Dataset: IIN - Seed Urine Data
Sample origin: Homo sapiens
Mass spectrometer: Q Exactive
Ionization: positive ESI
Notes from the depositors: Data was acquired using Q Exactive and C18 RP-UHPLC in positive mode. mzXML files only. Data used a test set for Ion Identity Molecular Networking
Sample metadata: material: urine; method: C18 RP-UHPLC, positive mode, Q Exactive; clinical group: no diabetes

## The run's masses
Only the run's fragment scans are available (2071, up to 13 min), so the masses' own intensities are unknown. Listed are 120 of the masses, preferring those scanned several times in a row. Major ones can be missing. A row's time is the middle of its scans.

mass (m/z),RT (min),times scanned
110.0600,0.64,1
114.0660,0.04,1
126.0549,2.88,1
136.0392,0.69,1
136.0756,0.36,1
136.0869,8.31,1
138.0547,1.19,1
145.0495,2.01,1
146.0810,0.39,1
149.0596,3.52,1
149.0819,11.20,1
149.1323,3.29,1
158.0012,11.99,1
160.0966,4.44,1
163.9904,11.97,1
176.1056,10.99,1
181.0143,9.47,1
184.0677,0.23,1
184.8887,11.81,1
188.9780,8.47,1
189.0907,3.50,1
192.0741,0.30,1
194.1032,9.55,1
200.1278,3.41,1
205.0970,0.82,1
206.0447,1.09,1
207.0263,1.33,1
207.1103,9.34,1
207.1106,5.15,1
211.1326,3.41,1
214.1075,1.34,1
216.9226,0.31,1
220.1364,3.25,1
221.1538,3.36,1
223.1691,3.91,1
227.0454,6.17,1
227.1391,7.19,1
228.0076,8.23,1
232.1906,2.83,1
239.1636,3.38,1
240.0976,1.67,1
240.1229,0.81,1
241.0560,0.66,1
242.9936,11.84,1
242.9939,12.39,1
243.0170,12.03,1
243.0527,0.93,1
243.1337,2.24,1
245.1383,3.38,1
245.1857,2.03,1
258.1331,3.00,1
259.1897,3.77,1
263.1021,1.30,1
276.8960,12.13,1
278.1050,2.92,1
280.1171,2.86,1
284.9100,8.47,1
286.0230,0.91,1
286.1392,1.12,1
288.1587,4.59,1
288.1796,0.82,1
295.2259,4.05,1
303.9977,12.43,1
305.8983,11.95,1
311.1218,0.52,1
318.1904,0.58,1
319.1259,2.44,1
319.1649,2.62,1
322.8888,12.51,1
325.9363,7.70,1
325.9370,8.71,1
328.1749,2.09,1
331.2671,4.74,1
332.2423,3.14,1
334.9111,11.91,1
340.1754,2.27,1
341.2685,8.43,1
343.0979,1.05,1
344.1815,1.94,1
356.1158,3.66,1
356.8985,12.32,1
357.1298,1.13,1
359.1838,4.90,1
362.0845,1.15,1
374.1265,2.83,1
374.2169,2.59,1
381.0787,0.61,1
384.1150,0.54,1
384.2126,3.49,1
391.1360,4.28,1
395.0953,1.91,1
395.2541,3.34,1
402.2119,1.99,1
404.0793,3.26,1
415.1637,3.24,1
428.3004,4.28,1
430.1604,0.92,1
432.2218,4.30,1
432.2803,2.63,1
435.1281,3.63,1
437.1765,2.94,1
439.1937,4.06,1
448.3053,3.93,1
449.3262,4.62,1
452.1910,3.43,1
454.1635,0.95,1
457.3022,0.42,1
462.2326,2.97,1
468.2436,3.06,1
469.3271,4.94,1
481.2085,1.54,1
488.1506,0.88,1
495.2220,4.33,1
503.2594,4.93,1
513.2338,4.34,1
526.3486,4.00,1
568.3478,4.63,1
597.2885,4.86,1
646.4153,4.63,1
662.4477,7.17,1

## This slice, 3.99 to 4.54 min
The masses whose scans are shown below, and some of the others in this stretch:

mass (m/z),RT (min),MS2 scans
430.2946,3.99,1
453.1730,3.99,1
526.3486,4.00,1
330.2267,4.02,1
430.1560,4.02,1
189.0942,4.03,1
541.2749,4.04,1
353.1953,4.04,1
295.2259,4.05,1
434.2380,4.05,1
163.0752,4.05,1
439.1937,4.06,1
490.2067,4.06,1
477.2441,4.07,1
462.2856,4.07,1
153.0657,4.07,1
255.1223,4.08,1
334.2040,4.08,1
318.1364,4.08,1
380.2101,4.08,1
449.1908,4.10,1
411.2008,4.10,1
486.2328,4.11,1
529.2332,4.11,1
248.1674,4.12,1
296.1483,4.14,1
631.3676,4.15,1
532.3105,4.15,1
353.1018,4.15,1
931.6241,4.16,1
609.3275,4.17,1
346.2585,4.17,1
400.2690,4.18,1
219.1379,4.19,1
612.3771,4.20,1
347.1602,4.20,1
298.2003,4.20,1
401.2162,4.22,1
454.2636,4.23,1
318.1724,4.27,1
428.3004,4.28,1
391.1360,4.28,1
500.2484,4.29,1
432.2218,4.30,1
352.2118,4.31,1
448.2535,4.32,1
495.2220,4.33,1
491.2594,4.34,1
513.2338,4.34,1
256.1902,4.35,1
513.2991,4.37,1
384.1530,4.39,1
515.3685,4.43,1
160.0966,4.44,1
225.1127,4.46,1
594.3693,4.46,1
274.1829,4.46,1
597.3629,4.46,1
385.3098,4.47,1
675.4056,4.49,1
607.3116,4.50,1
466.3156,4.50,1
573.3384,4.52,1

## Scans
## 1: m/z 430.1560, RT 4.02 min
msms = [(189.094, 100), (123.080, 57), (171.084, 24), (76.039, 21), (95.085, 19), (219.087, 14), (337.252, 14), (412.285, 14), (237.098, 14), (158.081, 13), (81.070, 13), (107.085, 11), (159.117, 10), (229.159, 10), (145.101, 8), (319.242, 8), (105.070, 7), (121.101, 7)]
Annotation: Small ions: 159.117 C12H15+, 158.081 C7H12NO3+, 145.101 C11H13+, 123.080 C8H11O+, 121.101 C9H13+, 107.085 C8H11+, 105.070 C8H9+, 95.085 C7H11+, 81.070 C6H9+, 76.039 C2H6NO2+. No formula scored well. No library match.

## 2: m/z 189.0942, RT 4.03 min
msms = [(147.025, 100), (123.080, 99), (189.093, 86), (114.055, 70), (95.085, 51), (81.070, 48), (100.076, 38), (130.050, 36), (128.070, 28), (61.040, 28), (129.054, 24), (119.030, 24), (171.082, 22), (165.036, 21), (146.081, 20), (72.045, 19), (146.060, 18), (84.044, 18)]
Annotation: Best ion formula, uncertain: C9H17O2S+. This spectrum alone may not be enough to confirm it. Much of the strong signal is not assigned to this ion.

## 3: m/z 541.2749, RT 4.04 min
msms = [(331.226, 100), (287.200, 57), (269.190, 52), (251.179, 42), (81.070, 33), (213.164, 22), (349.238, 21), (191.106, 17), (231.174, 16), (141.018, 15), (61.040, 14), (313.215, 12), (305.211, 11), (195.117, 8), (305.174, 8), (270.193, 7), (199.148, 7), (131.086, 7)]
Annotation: Small ions: 131.086 C10H11+, 81.070 C6H9+. Formula candidates: C26H41N2O10+, score 0.42. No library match.

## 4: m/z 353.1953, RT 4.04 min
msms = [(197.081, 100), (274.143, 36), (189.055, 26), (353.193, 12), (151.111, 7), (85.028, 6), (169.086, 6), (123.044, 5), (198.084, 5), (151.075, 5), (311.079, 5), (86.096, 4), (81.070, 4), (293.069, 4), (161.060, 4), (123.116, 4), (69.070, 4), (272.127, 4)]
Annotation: Ion C19H29O6+, likely [M+H]+ of C19H28O6; structure open.
Assigned peaks:
  353.193 C19H29O6+ precursor
  197.081 C10H13O4+
  189.055 C11H9O3+
  169.086 C9H13O3+
  161.060 C10H9O2+
  151.111 C10H15O+
  151.075 C9H11O2+
  123.044 C7H7O2+
  85.028 C4H5O2+
  81.070 C6H9+
Candidates for C19H28O6 [M+H]+, with the chance of each:
  COC1=C(OC)C(=O)C(CCCCCCCCCC(=O)O)=C(C)C1=O: 0.08
  COc1c(O)c(C)c(CC=C(C)CCCC(C)C(=O)O)c(O)c1OC (in silico): 0.03
  not listed: 0.89

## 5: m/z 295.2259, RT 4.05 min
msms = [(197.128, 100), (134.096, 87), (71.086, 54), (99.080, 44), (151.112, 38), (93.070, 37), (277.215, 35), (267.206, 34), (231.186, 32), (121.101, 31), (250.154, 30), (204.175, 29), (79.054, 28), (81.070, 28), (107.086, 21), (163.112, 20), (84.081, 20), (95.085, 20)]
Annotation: Mass differences fit H2O to 277.215. Small ions: 163.112 C11H15O+, 151.112 C10H15O+, 121.101 C9H13+, 107.086 C8H11+, 99.080 C6H11O+, 95.085 C7H11+, 93.070 C7H9+, 84.081 C5H10N+, 81.070 C6H9+, 79.054 C6H7+, 71.086 C5H11+. Often a marker: 84.081 (lysine or pipecolate immonium); isomers are possible. No formula scored well. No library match.

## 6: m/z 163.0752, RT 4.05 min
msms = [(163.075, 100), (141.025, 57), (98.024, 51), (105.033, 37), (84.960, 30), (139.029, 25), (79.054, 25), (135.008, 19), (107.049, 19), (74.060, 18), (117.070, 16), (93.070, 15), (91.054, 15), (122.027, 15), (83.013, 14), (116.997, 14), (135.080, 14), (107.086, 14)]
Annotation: Mass differences fit CO to 135.080, CH2O2 to 117.070. Small ions: 135.080 C9H11O+, 117.070 C9H9+, 107.086 C8H11+, 107.049 C7H7O+, 93.070 C7H9+, 91.054 C7H7+, 83.013 C4H3O2+, 79.054 C6H7+. Often a marker: 91.054 (benzyl or tropylium); isomers are possible. No formula scored well. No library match.

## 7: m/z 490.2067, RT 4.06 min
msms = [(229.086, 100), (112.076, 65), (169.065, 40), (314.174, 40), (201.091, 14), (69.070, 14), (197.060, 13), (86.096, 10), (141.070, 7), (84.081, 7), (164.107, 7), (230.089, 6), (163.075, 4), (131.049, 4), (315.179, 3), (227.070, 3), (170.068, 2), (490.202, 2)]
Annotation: Ion C25H32NO9+, likely [M+H]+ of C25H31NO9; structure open.
Assigned peaks:
  490.202 C25H32NO9+ precursor
  314.174 C19H24NO3+
  229.086 C14H13O3+
  201.091 C13H13O2+
  197.060 C13H9O2+
  169.065 C12H9O+
  164.107 C10H14NO+
  163.075 C10H11O2+
  141.070 C11H9+
  131.049 C9H7O+
  112.076 C6H10NO+
  86.096 C5H12N+
  84.081 C5H10N+
  69.070 C5H9+
Candidates for C25H31NO9 [M+H]+, with the chance of each:
  COc1cc(C=CC=CC=CC(=O)N2CCCCC2)ccc1OC1OC(C(=O)O)C(O)C(O)C1O (in silico): 0.15
  not listed: 0.85

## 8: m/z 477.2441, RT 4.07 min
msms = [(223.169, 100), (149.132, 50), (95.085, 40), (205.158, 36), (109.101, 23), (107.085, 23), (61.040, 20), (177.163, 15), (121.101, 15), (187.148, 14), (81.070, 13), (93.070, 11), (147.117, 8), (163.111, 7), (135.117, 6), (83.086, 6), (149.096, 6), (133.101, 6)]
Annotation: Formula candidates: C21H37N2O10+, score 0.52; C22H41N2O5S2+, score 0.10. Assuming C21H37N2O10+: peaks explained: 223.169 C14H23O2+, 205.158 C14H21O+, 187.148 C14H19+, 177.163 C13H21+, 163.111 C11H15O+, 149.132 C11H17+, 149.096 C10H13O+, 147.117 C11H15+, 135.117 C10H15+, 133.101 C10H13+, 121.101 C9H13+, 109.101 C8H13+, 107.085 C8H11+, 95.085 C7H11+, 93.070 C7H9+, 83.086 C6H11+, 81.070 C6H9+. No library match.

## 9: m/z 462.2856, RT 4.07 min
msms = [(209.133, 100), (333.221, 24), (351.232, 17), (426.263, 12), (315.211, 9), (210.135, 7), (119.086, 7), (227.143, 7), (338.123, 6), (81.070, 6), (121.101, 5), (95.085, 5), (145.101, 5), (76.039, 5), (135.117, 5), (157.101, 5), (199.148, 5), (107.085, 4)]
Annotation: Ion C26H40NO6+, likely [M+H]+ of C26H39NO6; structure open.
Assigned peaks:
  426.263 C26H36NO4+
  351.232 C24H31O2+
  333.221 C24H29O+
  315.211 C24H27+
  227.143 C16H19O+
  209.133 C16H17+
  199.148 C15H19+
  157.101 C12H13+
  145.101 C11H13+
  135.117 C10H15+
  121.101 C9H13+
  119.086 C9H11+
  107.085 C8H11+
  95.085 C7H11+
  81.070 C6H9+
  76.039 C2H6NO2+
Candidates for C26H39NO6 [M+H]+, with the chance of each:
  CC(CCC(=O)NCC(=O)O)C1CCC2C3C(O)CC4=CC(=O)CCC4(C)C3CC(O)C12C (in silico): 0.10
  not listed: 0.90

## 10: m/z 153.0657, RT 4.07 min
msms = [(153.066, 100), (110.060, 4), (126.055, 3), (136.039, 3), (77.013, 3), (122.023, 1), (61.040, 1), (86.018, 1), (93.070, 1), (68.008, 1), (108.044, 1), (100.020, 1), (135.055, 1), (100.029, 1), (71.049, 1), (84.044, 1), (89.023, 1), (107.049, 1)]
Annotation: [M+H]+ of C7H8N2O2, probably N1-Methyl-2-pyridone-5-carboxamide, Cn1cc(C(N)=O)ccc1=O.
Assigned peaks:
  153.066 C7H9N2O2+ precursor
  136.039 C7H6NO2+
  135.055 C7H7N2O+
  126.055 C6H8NO2+
  122.023 C6H4NO2+
  110.060 C6H8NO+
  108.044 C6H6NO+
  84.044 C4H6NO+
  77.013 C4HN2+
  71.049 C4H7O+
Candidates for C7H8N2O2 [M+H]+, with the chance of each:
  N1-Methyl-2-pyridone-5-carboxamide, Cn1cc(C(N)=O)ccc1=O: 0.86
  not listed: 0.14

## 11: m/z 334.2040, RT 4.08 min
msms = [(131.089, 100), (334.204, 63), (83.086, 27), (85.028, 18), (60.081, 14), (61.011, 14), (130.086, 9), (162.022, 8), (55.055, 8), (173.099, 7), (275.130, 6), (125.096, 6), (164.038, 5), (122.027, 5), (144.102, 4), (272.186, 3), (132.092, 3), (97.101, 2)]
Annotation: Formula candidates: C16H32NO4S+, score 0.81. The first would be C16H31NO4S as [M+H]+. Assuming C16H32NO4S+: fragments: 275.130 C13H23O4S+, 173.099 C9H17OS+, 164.038 C5H10NO3S+, 162.022 C5H8NO3S+, 144.102 C7H14NO2+, 131.089 C7H15S+, 130.086 C6H12NO2+, 125.096 C8H13O+, 122.027 C3H8NO2S+, 85.028 C4H5O2+, 83.086 C6H11+, 61.011 C2H5S+, 60.081 C3H10N+, 55.055 C4H7+. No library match.

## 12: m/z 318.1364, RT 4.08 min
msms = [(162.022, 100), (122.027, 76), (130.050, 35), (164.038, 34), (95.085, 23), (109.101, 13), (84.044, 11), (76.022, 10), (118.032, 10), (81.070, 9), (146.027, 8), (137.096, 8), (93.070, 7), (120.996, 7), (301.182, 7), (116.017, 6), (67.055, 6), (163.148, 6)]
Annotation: Best ion formula, uncertain: C14H24NO5S+.
Assigned peaks:
  164.038 C5H10NO3S+
  163.148 C12H19+
  162.022 C5H8NO3S+
  146.027 C5H8NO2S+
  137.096 C9H13O+
  130.050 C5H8NO3+
  122.027 C3H8NO2S+
  120.996 C3H5O3S+
  118.032 C4H8NOS+
  116.017 C4H6NOS+
  109.101 C8H13+
  95.085 C7H11+
  93.070 C7H9+
  84.044 C4H6NO+
  81.070 C6H9+
  76.022 C2H6NS+
  67.055 C5H7+

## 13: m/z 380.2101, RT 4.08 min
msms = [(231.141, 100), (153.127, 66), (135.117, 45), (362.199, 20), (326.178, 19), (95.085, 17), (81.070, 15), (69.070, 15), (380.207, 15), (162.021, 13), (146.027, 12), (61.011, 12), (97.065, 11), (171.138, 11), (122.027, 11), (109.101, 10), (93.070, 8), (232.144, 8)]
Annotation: Best ion formula, uncertain: C17H34NO6S+.
Assigned peaks:
  380.207 C17H34NO6S+ precursor
  362.199 C17H32NO5S+
  326.178 C17H28NO3S+
  231.141 C12H23O2S+
  171.138 C10H19O2+
  162.021 C5H8NO3S+
  153.127 C10H17O+
  146.027 C5H8NO2S+
  135.117 C10H15+
  122.027 C3H8NO2S+
  109.101 C8H13+
  97.065 C6H9O+
  95.085 C7H11+
  93.070 C7H9+
  81.070 C6H9+
  69.070 C5H9+
  61.011 C2H5S+

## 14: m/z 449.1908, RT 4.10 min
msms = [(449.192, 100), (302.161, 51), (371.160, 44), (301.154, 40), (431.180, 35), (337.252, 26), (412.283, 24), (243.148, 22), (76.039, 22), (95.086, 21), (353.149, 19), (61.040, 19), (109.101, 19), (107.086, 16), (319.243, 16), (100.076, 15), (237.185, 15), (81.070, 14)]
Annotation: Best ion formula, uncertain: C22H29N2O8+.
Assigned peaks:
  449.192 C22H29N2O8+ precursor
  431.180 C22H27N2O7+
  371.160 C20H23N2O5+
  353.149 C20H21N2O4+
  302.161 C17H22N2O3+•
  301.154 C17H21N2O3+
  243.148 C15H19N2O+
  237.185 C15H25O2+
  109.101 C8H13+
  107.086 C8H11+
  100.076 C5H10NO+
  95.086 C7H11+
  81.070 C6H9+
  76.039 C2H6NO2+

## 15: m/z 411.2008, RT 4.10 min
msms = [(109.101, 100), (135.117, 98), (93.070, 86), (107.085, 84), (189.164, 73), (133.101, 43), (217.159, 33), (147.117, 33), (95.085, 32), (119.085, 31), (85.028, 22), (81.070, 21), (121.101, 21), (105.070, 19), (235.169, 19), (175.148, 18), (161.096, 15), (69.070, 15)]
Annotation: Best ion formula, uncertain: C21H31O8+.
Assigned peaks:
  235.169 C15H23O2+
  217.159 C15H21O+
  189.164 C14H21+
  175.148 C13H19+
  161.096 C11H13O+
  147.117 C11H15+
  135.117 C10H15+
  133.101 C10H13+
  121.101 C9H13+
  119.085 C9H11+
  109.101 C8H13+
  107.085 C8H11+
  105.070 C8H9+
  95.085 C7H11+
  93.070 C7H9+
  85.028 C4H5O2+
  81.070 C6H9+
  69.070 C5H9+

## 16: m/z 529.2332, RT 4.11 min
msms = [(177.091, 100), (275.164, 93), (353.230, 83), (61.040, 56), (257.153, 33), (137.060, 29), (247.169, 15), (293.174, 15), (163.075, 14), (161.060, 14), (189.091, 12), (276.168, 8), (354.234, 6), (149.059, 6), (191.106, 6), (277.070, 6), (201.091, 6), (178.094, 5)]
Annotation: Formula candidates: C19H37N4O13+, score 0.08. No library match.

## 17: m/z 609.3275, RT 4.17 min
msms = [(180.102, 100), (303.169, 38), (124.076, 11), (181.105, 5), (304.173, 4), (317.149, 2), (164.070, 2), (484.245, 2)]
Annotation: Best ion formula, uncertain: C33H45N4O7+. Class: Tetrapyrroles and derivatives.
Assigned peaks:
  303.169 C17H23N2O3+
  180.102 C10H14NO2+
  124.076 C7H10NO+

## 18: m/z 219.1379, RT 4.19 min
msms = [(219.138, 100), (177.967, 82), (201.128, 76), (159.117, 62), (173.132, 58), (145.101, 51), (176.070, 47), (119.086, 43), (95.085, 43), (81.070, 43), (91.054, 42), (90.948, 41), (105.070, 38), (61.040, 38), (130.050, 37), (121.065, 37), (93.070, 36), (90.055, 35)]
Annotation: Mass differences fit H2O to 201.128, CH2O2 to 173.132, C2H4O2 to 159.117. Small ions: 173.132 C13H17+, 159.117 C12H15+, 145.101 C11H13+, 121.065 C8H9O+, 119.086 C9H11+, 105.070 C8H9+, 95.085 C7H11+, 93.070 C7H9+, 91.054 C7H7+, 81.070 C6H9+. Often a marker: 91.054 (benzyl or tropylium); isomers are possible. No formula scored well. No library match.

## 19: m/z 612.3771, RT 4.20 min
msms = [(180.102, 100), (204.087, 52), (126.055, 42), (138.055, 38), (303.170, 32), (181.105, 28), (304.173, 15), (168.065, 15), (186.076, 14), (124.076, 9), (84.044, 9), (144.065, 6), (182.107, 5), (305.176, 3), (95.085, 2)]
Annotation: Small ions: 168.065 C8H10NO3+, 144.065 C6H10NO3+, 138.055 C7H8NO2+, 126.055 C6H8NO2+, 124.076 C7H10NO+, 84.044 C4H6NO+. No formula scored well. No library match.

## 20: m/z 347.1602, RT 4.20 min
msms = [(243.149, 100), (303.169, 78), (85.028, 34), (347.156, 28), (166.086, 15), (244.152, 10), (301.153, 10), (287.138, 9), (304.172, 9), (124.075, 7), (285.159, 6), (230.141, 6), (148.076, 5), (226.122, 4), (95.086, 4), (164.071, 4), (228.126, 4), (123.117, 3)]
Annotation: Ion C18H23N2O5+, likely [M+H]+ of C18H22N2O5; structure open.
Assigned peaks:
  347.156 C18H23N2O5+ precursor
  303.169 C17H23N2O3+
  301.153 C17H21N2O3+
  287.138 C16H19N2O3+
  285.159 C17H21N2O2+
  243.149 C15H19N2O+
  226.122 C15H16NO+
  166.086 C9H12NO2+
  148.076 C9H10NO+
  124.075 C7H10NO+
  95.086 C7H11+
  85.028 C4H5O2+

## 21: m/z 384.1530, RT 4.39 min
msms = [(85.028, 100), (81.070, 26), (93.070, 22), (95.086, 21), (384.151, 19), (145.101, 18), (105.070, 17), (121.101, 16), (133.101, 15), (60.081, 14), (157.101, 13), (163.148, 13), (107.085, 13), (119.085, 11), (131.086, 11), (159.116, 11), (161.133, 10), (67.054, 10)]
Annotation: Small ions: 163.148 C12H19+, 161.133 C12H17+, 159.116 C12H15+, 157.101 C12H13+, 145.101 C11H13+, 133.101 C10H13+, 131.086 C10H11+, 121.101 C9H13+, 119.085 C9H11+, 107.085 C8H11+, 105.070 C8H9+, 95.086 C7H11+, 93.070 C7H9+, 85.028 C4H5O2+, 81.070 C6H9+, 67.054 C5H7+, 60.081 C3H10N+. Often a marker: 85.028 (the acylcarnitine marker); isomers are possible. Formula candidates: C18H21F3N3O3+, score 0.12. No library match.

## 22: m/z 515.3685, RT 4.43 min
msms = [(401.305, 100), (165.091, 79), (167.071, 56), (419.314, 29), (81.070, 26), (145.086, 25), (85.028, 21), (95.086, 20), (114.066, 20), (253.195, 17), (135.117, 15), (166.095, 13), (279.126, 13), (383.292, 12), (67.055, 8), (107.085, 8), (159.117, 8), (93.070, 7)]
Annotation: Formula candidates: C27H51N2O7+, score 0.60. The first would be C27H47NO7 as [M+NH4]+. Assuming C27H51N2O7+: fragment formulas: 419.314 C26H43O4+, 401.305 C26H41O3+, 383.292 C21H39N2O4+, 253.195 C19H25+, 167.071 C9H11O3+, 165.091 C10H13O2+, 159.117 C12H15+, 145.086 C7H13O3+, 135.117 C10H15+, 107.085 C8H11+, 95.086 C7H11+, 93.070 C7H9+, 85.028 C4H5O2+, 81.070 C6H9+, 67.055 C5H7+. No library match.

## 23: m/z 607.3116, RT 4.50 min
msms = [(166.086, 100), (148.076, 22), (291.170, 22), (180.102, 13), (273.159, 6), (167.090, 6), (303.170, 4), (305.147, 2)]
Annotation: Best ion formula, uncertain: C33H43N4O7+.
Assigned peaks:
  291.170 C16H23N2O3+
  273.159 C16H21N2O2+
  180.102 C10H14NO2+
  166.086 C9H12NO2+
  148.076 C9H10NO+

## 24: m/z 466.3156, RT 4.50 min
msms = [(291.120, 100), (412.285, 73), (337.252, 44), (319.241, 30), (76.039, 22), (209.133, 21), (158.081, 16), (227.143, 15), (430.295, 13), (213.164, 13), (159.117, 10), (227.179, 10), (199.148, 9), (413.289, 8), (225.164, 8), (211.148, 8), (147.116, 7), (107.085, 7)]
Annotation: The ion is C26H44NO6+.
Assigned peaks:
  430.295 C26H40NO4+
  412.285 C26H38NO3+
  337.252 C24H33O+
  319.241 C24H31+
  227.179 C17H23+
  227.143 C16H19O+
  225.164 C17H21+
  213.164 C16H21+
  211.148 C16H19+
  209.133 C16H17+
  199.148 C15H19+
  159.117 C12H15+
  158.081 C7H12NO3+
  147.116 C11H15+
  107.085 C8H11+
  76.039 C2H6NO2+

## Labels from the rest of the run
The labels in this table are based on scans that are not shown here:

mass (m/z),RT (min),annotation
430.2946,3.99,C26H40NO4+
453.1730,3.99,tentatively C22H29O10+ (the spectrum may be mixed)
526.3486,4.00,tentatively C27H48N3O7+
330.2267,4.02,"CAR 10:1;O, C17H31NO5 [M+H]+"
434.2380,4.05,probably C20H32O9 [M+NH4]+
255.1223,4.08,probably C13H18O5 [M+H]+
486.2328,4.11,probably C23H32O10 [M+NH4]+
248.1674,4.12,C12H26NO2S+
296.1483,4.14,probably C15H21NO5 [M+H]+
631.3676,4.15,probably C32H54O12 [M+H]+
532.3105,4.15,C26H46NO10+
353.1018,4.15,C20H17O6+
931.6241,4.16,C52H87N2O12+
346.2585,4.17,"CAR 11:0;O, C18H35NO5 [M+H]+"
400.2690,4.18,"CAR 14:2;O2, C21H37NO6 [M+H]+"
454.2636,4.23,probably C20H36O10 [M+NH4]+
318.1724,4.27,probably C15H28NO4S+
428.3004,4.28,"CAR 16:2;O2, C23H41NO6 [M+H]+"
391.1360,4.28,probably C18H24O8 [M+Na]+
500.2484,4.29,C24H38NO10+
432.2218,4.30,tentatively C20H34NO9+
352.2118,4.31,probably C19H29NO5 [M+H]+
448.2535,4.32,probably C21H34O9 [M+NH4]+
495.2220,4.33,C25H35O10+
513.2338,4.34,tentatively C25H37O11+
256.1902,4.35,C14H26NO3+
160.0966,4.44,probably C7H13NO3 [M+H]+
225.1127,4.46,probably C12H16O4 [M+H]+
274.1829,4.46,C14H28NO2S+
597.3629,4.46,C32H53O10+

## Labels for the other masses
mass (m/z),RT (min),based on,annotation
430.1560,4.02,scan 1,unassigned
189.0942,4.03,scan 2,tentatively C9H17O2S+ (the spectrum may be mixed)
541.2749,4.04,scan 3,unassigned
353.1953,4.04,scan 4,probably C19H28O6 [M+H]+
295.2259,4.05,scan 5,unassigned
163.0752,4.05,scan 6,unassigned
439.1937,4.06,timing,probably [M+Na]+ of the molecule that gives 434.2380 (C20H32O9)
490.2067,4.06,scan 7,probably C25H31NO9 [M+H]+
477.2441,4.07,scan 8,unassigned
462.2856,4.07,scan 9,probably C26H39NO6 [M+H]+
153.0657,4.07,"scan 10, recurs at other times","likely N1-Methyl-2-pyridone-5-carboxamide, C7H8N2O2 [M+H]+ (perhaps background, or a peak's tail)"
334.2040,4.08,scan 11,unassigned
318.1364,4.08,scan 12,tentatively C14H24NO5S+
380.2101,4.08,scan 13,tentatively C17H34NO6S+
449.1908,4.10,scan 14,tentatively C22H29N2O8+
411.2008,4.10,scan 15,tentatively C21H31O8+
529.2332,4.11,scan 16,unassigned
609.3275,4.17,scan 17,tentatively C33H45N4O7+
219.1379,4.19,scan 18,unassigned
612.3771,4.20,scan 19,unassigned
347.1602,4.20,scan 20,probably C18H22N2O5 [M+H]+
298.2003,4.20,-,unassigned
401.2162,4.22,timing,probably [M+H-2H2O]+ of the molecule that gives 454.2636 (C20H36O10)
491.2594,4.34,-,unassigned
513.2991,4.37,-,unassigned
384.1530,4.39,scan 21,unassigned
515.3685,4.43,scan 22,unassigned
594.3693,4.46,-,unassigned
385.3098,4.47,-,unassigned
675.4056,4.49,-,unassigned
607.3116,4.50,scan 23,tentatively C33H43N4O7+
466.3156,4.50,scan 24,C26H44NO6+
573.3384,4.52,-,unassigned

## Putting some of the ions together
- At 4.05 min, 2 masses probably come from one molecule, C20H32O9: 434.2380 [M+NH4]+ and 439.1937 [M+Na]+.
- At 4.23 min, 2 masses probably come from one molecule, C20H36O10: 454.2636 [M+NH4]+ and 401.2162 [M+H-2H2O]+.